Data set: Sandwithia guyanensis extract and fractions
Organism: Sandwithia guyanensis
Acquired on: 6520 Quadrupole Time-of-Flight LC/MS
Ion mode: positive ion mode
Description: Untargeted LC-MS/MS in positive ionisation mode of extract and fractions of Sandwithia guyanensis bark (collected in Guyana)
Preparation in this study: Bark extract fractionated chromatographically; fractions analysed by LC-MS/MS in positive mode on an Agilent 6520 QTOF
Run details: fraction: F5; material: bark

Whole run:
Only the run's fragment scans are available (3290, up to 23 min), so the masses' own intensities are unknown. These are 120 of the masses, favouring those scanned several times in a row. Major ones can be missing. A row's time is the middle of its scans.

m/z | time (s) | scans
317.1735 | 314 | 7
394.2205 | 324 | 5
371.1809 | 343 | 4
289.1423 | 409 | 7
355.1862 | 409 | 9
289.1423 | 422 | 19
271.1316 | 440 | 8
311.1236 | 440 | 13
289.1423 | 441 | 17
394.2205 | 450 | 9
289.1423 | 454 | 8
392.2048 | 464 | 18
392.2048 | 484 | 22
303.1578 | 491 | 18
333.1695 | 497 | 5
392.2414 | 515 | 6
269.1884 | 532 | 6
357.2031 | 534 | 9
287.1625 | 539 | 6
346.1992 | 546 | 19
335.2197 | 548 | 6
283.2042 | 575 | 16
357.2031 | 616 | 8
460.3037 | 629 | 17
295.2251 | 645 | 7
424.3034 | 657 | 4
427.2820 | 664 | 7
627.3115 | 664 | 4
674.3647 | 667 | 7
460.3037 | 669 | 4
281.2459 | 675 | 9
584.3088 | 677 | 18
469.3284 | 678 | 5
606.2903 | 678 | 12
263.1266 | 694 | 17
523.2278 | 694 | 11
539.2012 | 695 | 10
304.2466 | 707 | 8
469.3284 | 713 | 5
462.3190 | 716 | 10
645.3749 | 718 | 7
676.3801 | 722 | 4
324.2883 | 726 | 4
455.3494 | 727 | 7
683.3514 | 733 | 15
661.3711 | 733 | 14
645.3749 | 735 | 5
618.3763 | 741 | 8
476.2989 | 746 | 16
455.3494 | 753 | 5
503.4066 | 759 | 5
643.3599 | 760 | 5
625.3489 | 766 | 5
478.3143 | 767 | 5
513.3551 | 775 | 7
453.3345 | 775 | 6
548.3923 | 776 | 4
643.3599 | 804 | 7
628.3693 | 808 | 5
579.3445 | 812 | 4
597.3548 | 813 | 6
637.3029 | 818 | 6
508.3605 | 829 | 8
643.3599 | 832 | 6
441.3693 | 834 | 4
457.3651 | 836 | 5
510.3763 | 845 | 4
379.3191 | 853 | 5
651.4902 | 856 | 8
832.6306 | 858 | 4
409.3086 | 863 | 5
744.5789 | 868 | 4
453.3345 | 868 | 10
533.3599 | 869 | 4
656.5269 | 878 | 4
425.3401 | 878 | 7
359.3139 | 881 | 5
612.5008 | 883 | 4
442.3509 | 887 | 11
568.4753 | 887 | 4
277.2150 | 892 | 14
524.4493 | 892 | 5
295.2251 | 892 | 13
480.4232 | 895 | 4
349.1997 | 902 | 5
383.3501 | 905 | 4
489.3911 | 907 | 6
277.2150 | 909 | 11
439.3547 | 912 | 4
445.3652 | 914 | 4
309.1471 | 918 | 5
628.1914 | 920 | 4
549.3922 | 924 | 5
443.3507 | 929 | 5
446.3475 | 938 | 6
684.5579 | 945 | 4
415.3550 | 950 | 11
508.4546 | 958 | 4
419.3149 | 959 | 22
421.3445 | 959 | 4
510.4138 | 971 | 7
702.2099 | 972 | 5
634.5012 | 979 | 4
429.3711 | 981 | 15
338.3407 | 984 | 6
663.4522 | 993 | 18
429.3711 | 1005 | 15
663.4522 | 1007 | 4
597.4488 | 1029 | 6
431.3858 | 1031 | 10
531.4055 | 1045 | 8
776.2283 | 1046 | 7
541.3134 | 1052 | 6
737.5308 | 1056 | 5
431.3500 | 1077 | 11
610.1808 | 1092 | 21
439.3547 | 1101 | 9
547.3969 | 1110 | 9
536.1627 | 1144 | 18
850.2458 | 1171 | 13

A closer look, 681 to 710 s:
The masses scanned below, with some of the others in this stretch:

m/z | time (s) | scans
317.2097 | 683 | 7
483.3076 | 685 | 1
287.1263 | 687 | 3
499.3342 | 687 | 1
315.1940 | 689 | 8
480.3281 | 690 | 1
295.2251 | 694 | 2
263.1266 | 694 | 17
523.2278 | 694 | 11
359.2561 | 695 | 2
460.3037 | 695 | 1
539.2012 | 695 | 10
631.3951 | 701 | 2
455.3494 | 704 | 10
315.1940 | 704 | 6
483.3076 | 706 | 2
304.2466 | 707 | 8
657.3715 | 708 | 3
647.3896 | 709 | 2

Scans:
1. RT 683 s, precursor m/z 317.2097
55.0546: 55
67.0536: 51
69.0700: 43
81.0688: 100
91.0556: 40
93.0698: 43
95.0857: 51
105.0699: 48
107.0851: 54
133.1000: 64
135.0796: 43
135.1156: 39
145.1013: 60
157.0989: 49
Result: Ion formula C20H29O3+; adduct and structure open.
Assigned peaks: 55.0546 C4H7+; 67.0536 C5H7+; 69.0700 C5H9+; 93.0698 C7H9+; 95.0857 C7H11+; 105.0699 C8H9+; 107.0851 C8H11+; 135.0796 C9H11O+; 145.1013 C11H13+
Structure candidates for C20H28O3 [M+H]+, most likely first: hydroxyretinoate, CC(C=CC1=C(C)C(O)CCC1(C)C)=CC=CC(C)=CC(=O)O (0.23); 18-hydroxyretinoate, CC(C=CC1=C(CO)CCCC1(C)C)=CC=CC(C)=CC(=O)O (0.07); other (0.70)

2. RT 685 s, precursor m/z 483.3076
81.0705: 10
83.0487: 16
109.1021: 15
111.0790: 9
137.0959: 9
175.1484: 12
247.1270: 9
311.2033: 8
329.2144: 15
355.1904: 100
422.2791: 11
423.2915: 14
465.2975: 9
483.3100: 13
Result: By mass alone: 81.0705 C6H9+. No confident formula. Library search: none.

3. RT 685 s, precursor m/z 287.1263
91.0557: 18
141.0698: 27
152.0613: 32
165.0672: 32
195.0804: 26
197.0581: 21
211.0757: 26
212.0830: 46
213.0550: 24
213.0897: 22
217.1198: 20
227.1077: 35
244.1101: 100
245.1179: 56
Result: Ion formula C17H19O4+; adduct and structure open.
Assigned peaks: 141.0698 C11H9+; 152.0613 C12H8+•; 195.0804 C14H11O+; 211.0757 C14H11O2+; 212.0830 C14H12O2+•; 213.0550 C13H9O3+; 227.1077 C15H15O2+; 244.1101 C15H16O3+•; 245.1179 C15H17O3+

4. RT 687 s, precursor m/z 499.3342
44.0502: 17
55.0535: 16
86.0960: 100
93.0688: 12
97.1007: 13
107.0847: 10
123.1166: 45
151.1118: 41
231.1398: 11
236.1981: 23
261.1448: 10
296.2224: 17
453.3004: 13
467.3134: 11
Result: By mass alone: 151.1118 C10H15O+, 123.1166 C9H15+, 97.1007 C7H13+, 86.0960 C5H12N+, 44.0502 C2H6N+. No confident formula. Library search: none.

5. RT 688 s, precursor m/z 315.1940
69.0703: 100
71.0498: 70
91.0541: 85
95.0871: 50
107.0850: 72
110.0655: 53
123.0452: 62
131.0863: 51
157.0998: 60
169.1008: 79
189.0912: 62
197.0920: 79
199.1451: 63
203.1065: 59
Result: Ion formula C20H27O3+; adduct and structure open.
Assigned peaks: 69.0703 C5H9+; 71.0498 C4H7O+; 91.0541 C7H7+; 107.0850 C8H11+; 131.0863 C10H11+; 169.1008 C13H13+; 189.0912 C12H13O2+; 203.1065 C13H15O2+

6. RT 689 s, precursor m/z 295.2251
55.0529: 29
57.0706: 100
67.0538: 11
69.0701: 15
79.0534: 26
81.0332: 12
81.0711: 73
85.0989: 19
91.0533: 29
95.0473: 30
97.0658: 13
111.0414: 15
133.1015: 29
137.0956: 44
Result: Ion formula C18H31O3+; adduct and structure open.
Assigned peaks: 57.0706 C4H9+; 67.0538 C5H7+; 69.0701 C5H9+; 79.0534 C6H7+; 81.0332 C5H5O+; 91.0533 C7H7+; 133.1015 C10H13+; 137.0956 C9H13O+

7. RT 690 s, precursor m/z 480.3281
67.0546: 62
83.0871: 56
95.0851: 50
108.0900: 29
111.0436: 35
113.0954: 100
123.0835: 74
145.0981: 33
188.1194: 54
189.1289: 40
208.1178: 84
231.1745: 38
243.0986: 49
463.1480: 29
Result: By mass alone: 95.0851 C7H11+, 67.0546 C5H7+. No confident formula. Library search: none.

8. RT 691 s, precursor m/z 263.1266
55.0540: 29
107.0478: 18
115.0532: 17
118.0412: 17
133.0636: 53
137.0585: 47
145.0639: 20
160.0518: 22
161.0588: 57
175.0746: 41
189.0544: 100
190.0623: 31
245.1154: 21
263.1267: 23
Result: C15H19O4+; most likely C15H18O4 as [M+H]+. No structure assigned. A better scan would help confirm this.
Assigned peaks: 55.0540 C4H7+; 118.0412 C8H6O+•; 160.0518 C10H8O2+•; 161.0588 C10H9O2+; 175.0746 C11H11O2+; 189.0544 C11H9O3+; 190.0623 C11H10O3+•; 263.1267 precursor

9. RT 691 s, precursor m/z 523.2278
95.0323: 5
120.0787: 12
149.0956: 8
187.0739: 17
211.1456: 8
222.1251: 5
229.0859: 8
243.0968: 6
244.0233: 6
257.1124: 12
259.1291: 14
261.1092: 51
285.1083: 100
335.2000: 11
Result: Ion formula C28H36NaO8+; adduct and structure open.

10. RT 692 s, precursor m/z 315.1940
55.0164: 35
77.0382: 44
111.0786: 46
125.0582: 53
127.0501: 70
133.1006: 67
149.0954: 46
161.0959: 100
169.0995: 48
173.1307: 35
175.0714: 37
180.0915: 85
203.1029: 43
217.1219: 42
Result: Ion formula C20H27O3+; adduct and structure open.

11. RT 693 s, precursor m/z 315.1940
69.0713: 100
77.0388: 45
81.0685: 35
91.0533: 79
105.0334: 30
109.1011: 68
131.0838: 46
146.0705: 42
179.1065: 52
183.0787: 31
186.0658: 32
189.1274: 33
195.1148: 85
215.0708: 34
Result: Tentative composition C20H27O3+.

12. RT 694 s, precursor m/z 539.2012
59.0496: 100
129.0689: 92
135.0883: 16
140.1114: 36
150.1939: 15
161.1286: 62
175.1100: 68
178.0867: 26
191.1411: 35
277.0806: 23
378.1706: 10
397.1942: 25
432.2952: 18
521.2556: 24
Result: By mass alone: 161.1286 C7H17N2O2+, 59.0496 C3H7O+. No confident formula. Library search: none.

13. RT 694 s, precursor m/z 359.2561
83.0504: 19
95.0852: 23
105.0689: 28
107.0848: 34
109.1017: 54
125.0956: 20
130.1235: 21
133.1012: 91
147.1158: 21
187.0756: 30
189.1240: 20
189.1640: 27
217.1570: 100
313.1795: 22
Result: Tentative composition C23H35O3+.
Assigned peaks: 95.0852 C7H11+; 107.0848 C8H11+; 109.1017 C8H13+; 125.0956 C8H13O+; 133.1012 C10H13+; 187.0756 C12H11O2+; 189.1640 C14H21+
Structure candidates for C23H34O3 [M+H]+, most likely first: Pregnenolone acetate, CC(=O)OC1CCC2(C)C(=CCC3C2CCC2(C)C(C(C)=O)CCC32)C1 (0.09); CC(=O)OC1CCC2(C)C(CCC3C4CC=C(C(C)=O)C4(C)CCC32)C1 (0.06); other (0.85)

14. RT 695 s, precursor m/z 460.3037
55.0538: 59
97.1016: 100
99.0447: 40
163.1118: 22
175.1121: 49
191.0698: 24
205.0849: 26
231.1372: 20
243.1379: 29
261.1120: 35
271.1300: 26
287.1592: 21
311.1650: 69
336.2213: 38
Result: Tentative composition C27H42NO5+.
Assigned peaks: 55.0538 C4H7+; 97.1016 C7H13+; 99.0447 C5H7O2+; 163.1118 C11H15O+; 175.1121 C12H15O+; 191.0698 C11H11O3+; 231.1372 C15H19O2+; 243.1379 C16H19O2+; 261.1120 C15H17O4+

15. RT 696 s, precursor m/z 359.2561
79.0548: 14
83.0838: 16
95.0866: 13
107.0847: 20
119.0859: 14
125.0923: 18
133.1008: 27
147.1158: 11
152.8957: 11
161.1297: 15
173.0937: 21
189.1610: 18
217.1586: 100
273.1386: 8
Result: Ion formula C23H35O3+; adduct and structure open.
Assigned peaks: 79.0548 C6H7+; 95.0866 C7H11+; 107.0847 C8H11+; 119.0859 C9H11+; 133.1008 C10H13+; 217.1586 C15H21O+

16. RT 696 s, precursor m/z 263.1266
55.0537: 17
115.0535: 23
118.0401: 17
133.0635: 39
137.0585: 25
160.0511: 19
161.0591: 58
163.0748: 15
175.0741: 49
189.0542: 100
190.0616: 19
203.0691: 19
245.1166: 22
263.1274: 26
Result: C15H19O4+; most likely C15H18O4 as [M+H]+. No structure assigned. A better scan would help confirm this.
Assigned peaks: 55.0537 C4H7+; 115.0535 C9H7+; 160.0511 C10H8O2+•; 161.0591 C10H9O2+; 163.0748 C10H11O2+; 189.0542 C11H9O3+; 190.0616 C11H10O3+•; 245.1166 C15H17O3+; 263.1274 precursor

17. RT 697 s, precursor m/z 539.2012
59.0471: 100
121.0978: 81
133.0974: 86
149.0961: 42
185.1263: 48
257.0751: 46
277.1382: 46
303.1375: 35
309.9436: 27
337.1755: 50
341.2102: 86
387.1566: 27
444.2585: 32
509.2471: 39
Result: By mass alone: 149.0961 C10H13O+, 133.0974 C5H13N2O2+. No confident formula. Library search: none.

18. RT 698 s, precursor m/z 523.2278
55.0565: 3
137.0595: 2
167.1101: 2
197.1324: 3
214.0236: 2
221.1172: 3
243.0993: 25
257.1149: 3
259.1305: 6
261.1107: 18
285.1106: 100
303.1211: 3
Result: C28H36NaO8+; most likely C28H36O8 as [M+Na]+. No structure assigned. Class: Depsides and depsidones.
Assigned peaks: 243.0993 C13H16NaO3+; 259.1305 C14H20NaO3+; 261.1107 C13H18NaO4+; 285.1106 C15H18NaO4+
Structure candidates for C28H36O8 [M+Na]+, most likely first: Confluentic acid, CCCCCC(=O)Cc1cc(OC)cc(O)c1C(=O)Oc1cc(CCCCC)c(C(=O)O)c(OC)c1 (0.18); other (0.82)

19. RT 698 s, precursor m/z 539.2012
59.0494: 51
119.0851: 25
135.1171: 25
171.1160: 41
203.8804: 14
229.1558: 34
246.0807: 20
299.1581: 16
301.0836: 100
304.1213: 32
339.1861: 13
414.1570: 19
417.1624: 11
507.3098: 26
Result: Appears at about the same time as scan 18, and the two masses fit one molecule, C28H36O8, as [M+Na]+ there and [M+K]+ here. Going by this scan only: By mass alone: 135.1171 C10H15+, 119.0851 C9H11+, 59.0494 C3H7O+. No confident formula. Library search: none.

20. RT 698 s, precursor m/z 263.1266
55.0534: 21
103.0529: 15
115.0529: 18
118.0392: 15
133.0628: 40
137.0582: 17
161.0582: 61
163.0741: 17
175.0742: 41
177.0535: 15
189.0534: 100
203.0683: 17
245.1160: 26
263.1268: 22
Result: Ion formula C15H19O4+; adduct and structure open. A better scan would help confirm this.

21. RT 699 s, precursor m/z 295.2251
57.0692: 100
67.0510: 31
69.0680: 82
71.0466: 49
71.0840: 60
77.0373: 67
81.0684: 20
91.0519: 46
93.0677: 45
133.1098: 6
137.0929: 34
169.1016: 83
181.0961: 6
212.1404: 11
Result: C18H31O3+; most likely C18H30O3 as [M+H]+. No structure assigned. Much of the strong signal is not assigned to this ion.

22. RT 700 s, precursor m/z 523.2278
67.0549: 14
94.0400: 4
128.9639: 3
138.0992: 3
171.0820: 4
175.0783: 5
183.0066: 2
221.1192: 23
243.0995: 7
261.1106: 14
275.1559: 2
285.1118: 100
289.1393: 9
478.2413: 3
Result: [M+Na]+ of C28H36O8; a weak lead is Confluentic acid, CCCCCC(=O)Cc1cc(OC)cc(O)c1C(=O)Oc1cc(CCCCC)c(C(=O)O)c(OC)c1 or something close to it. A better scan would help confirm this.
Assigned peaks: 67.0549 C5H7+; 243.0995 C13H16NaO3+; 261.1106 C13H18NaO4+; 285.1118 C17H17O4+
Structure candidates for C28H36O8 [M+Na]+, most likely first: Confluentic acid, CCCCCC(=O)Cc1cc(OC)cc(O)c1C(=O)Oc1cc(CCCCC)c(C(=O)O)c(OC)c1 (0.19); CCCCCC(=O)Cc1cc(OC)cc(O)c1C(=O)Oc1cc(O)c(C(=O)OC)c(CCCCC)c1 (in silico) (0.03); other (0.78)

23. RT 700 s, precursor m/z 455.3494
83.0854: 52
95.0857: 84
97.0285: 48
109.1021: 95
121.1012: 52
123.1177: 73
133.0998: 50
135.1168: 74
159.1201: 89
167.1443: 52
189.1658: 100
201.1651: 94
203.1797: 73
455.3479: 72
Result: By mass alone: 135.1168 C10H15+, 97.0285 C5H5O2+, 95.0857 C7H11+, 83.0854 C6H11+. No confident formula. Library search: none.

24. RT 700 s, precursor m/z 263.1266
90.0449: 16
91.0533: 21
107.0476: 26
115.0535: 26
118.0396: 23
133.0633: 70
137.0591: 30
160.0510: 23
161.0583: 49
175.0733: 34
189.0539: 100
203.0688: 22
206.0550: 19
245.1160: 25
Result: Ion formula C15H19O4+; adduct and structure open. A better scan would help confirm this.

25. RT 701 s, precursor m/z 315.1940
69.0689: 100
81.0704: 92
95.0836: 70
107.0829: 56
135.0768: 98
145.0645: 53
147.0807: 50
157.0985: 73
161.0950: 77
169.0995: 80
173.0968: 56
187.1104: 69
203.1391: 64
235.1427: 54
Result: Ion formula C20H27O3+; adduct and structure open.

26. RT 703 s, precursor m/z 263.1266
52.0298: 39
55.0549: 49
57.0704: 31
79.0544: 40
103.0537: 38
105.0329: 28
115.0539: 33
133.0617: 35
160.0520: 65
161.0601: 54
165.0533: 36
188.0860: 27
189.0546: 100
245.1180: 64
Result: Ion formula C15H19O4+; adduct and structure open.
Assigned peaks: 55.0549 C4H7+; 57.0704 C4H9+; 79.0544 C6H7+; 103.0537 C8H7+; 105.0329 C7H5O+; 115.0539 C9H7+; 160.0520 C10H8O2+•; 161.0601 C10H9O2+; 189.0546 C11H9O3+; 245.1180 C15H17O3+

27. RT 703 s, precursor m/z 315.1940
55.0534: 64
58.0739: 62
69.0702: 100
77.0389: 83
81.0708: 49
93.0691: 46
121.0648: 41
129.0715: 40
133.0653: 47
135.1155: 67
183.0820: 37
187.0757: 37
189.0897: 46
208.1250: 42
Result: Ion formula C20H27O3+; adduct and structure open.

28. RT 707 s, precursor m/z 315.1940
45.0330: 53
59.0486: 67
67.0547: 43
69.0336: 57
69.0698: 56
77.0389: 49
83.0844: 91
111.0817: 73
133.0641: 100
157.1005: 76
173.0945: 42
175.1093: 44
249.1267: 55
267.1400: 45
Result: Ion formula C20H27O3+; adduct and structure open.
Assigned peaks: 45.0330 C2H5O+; 59.0486 C3H7O+; 67.0547 C5H7+; 69.0336 C4H5O+; 69.0698 C5H9+; 77.0389 C6H5+; 133.0641 C9H9O+; 157.1005 C12H13+; 249.1267 C18H17O+

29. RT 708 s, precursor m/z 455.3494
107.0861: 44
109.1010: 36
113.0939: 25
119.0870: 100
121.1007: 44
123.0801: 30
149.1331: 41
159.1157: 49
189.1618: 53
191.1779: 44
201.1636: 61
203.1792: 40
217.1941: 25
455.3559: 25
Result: Ion formula C30H47O3+; adduct and structure open.

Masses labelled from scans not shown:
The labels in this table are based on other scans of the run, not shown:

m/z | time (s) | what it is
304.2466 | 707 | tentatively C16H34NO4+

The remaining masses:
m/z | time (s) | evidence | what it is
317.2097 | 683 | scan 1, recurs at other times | C20H29O3+ (perhaps background, or a peak's tail)
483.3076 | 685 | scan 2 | not assigned
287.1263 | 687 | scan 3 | C17H19O4+
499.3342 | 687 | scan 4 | not assigned
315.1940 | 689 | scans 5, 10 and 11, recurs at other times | C20H27O3+ (perhaps background, or a peak's tail)
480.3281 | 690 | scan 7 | not assigned
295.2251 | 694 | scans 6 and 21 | probably C18H30O3 [M+H]+ (the spectrum may be mixed)
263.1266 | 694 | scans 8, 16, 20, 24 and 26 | probably C15H18O4 [M+H]+
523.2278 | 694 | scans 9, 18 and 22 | tentatively Confluentic acid or an isomer, C28H36O8 [M+Na]+
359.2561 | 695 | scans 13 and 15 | tentatively C23H35O3+
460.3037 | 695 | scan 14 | tentatively C27H42NO5+
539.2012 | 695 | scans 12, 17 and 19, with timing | probably [M+K]+ of the molecule that gives 523.2278 (tentatively Confluentic acid or an isomer)
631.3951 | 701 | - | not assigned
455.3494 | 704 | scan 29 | probably C30H47O3+
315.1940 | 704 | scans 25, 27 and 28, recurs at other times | probably C20H27O3+ (perhaps background, or a peak's tail)
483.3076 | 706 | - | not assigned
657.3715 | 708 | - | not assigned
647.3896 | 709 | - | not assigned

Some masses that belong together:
- At 694 s, 2 masses probably come from one molecule, tentatively Confluentic acid or an isomer (C28H36O8): 523.2278 [M+Na]+ and 539.2012 [M+K]+.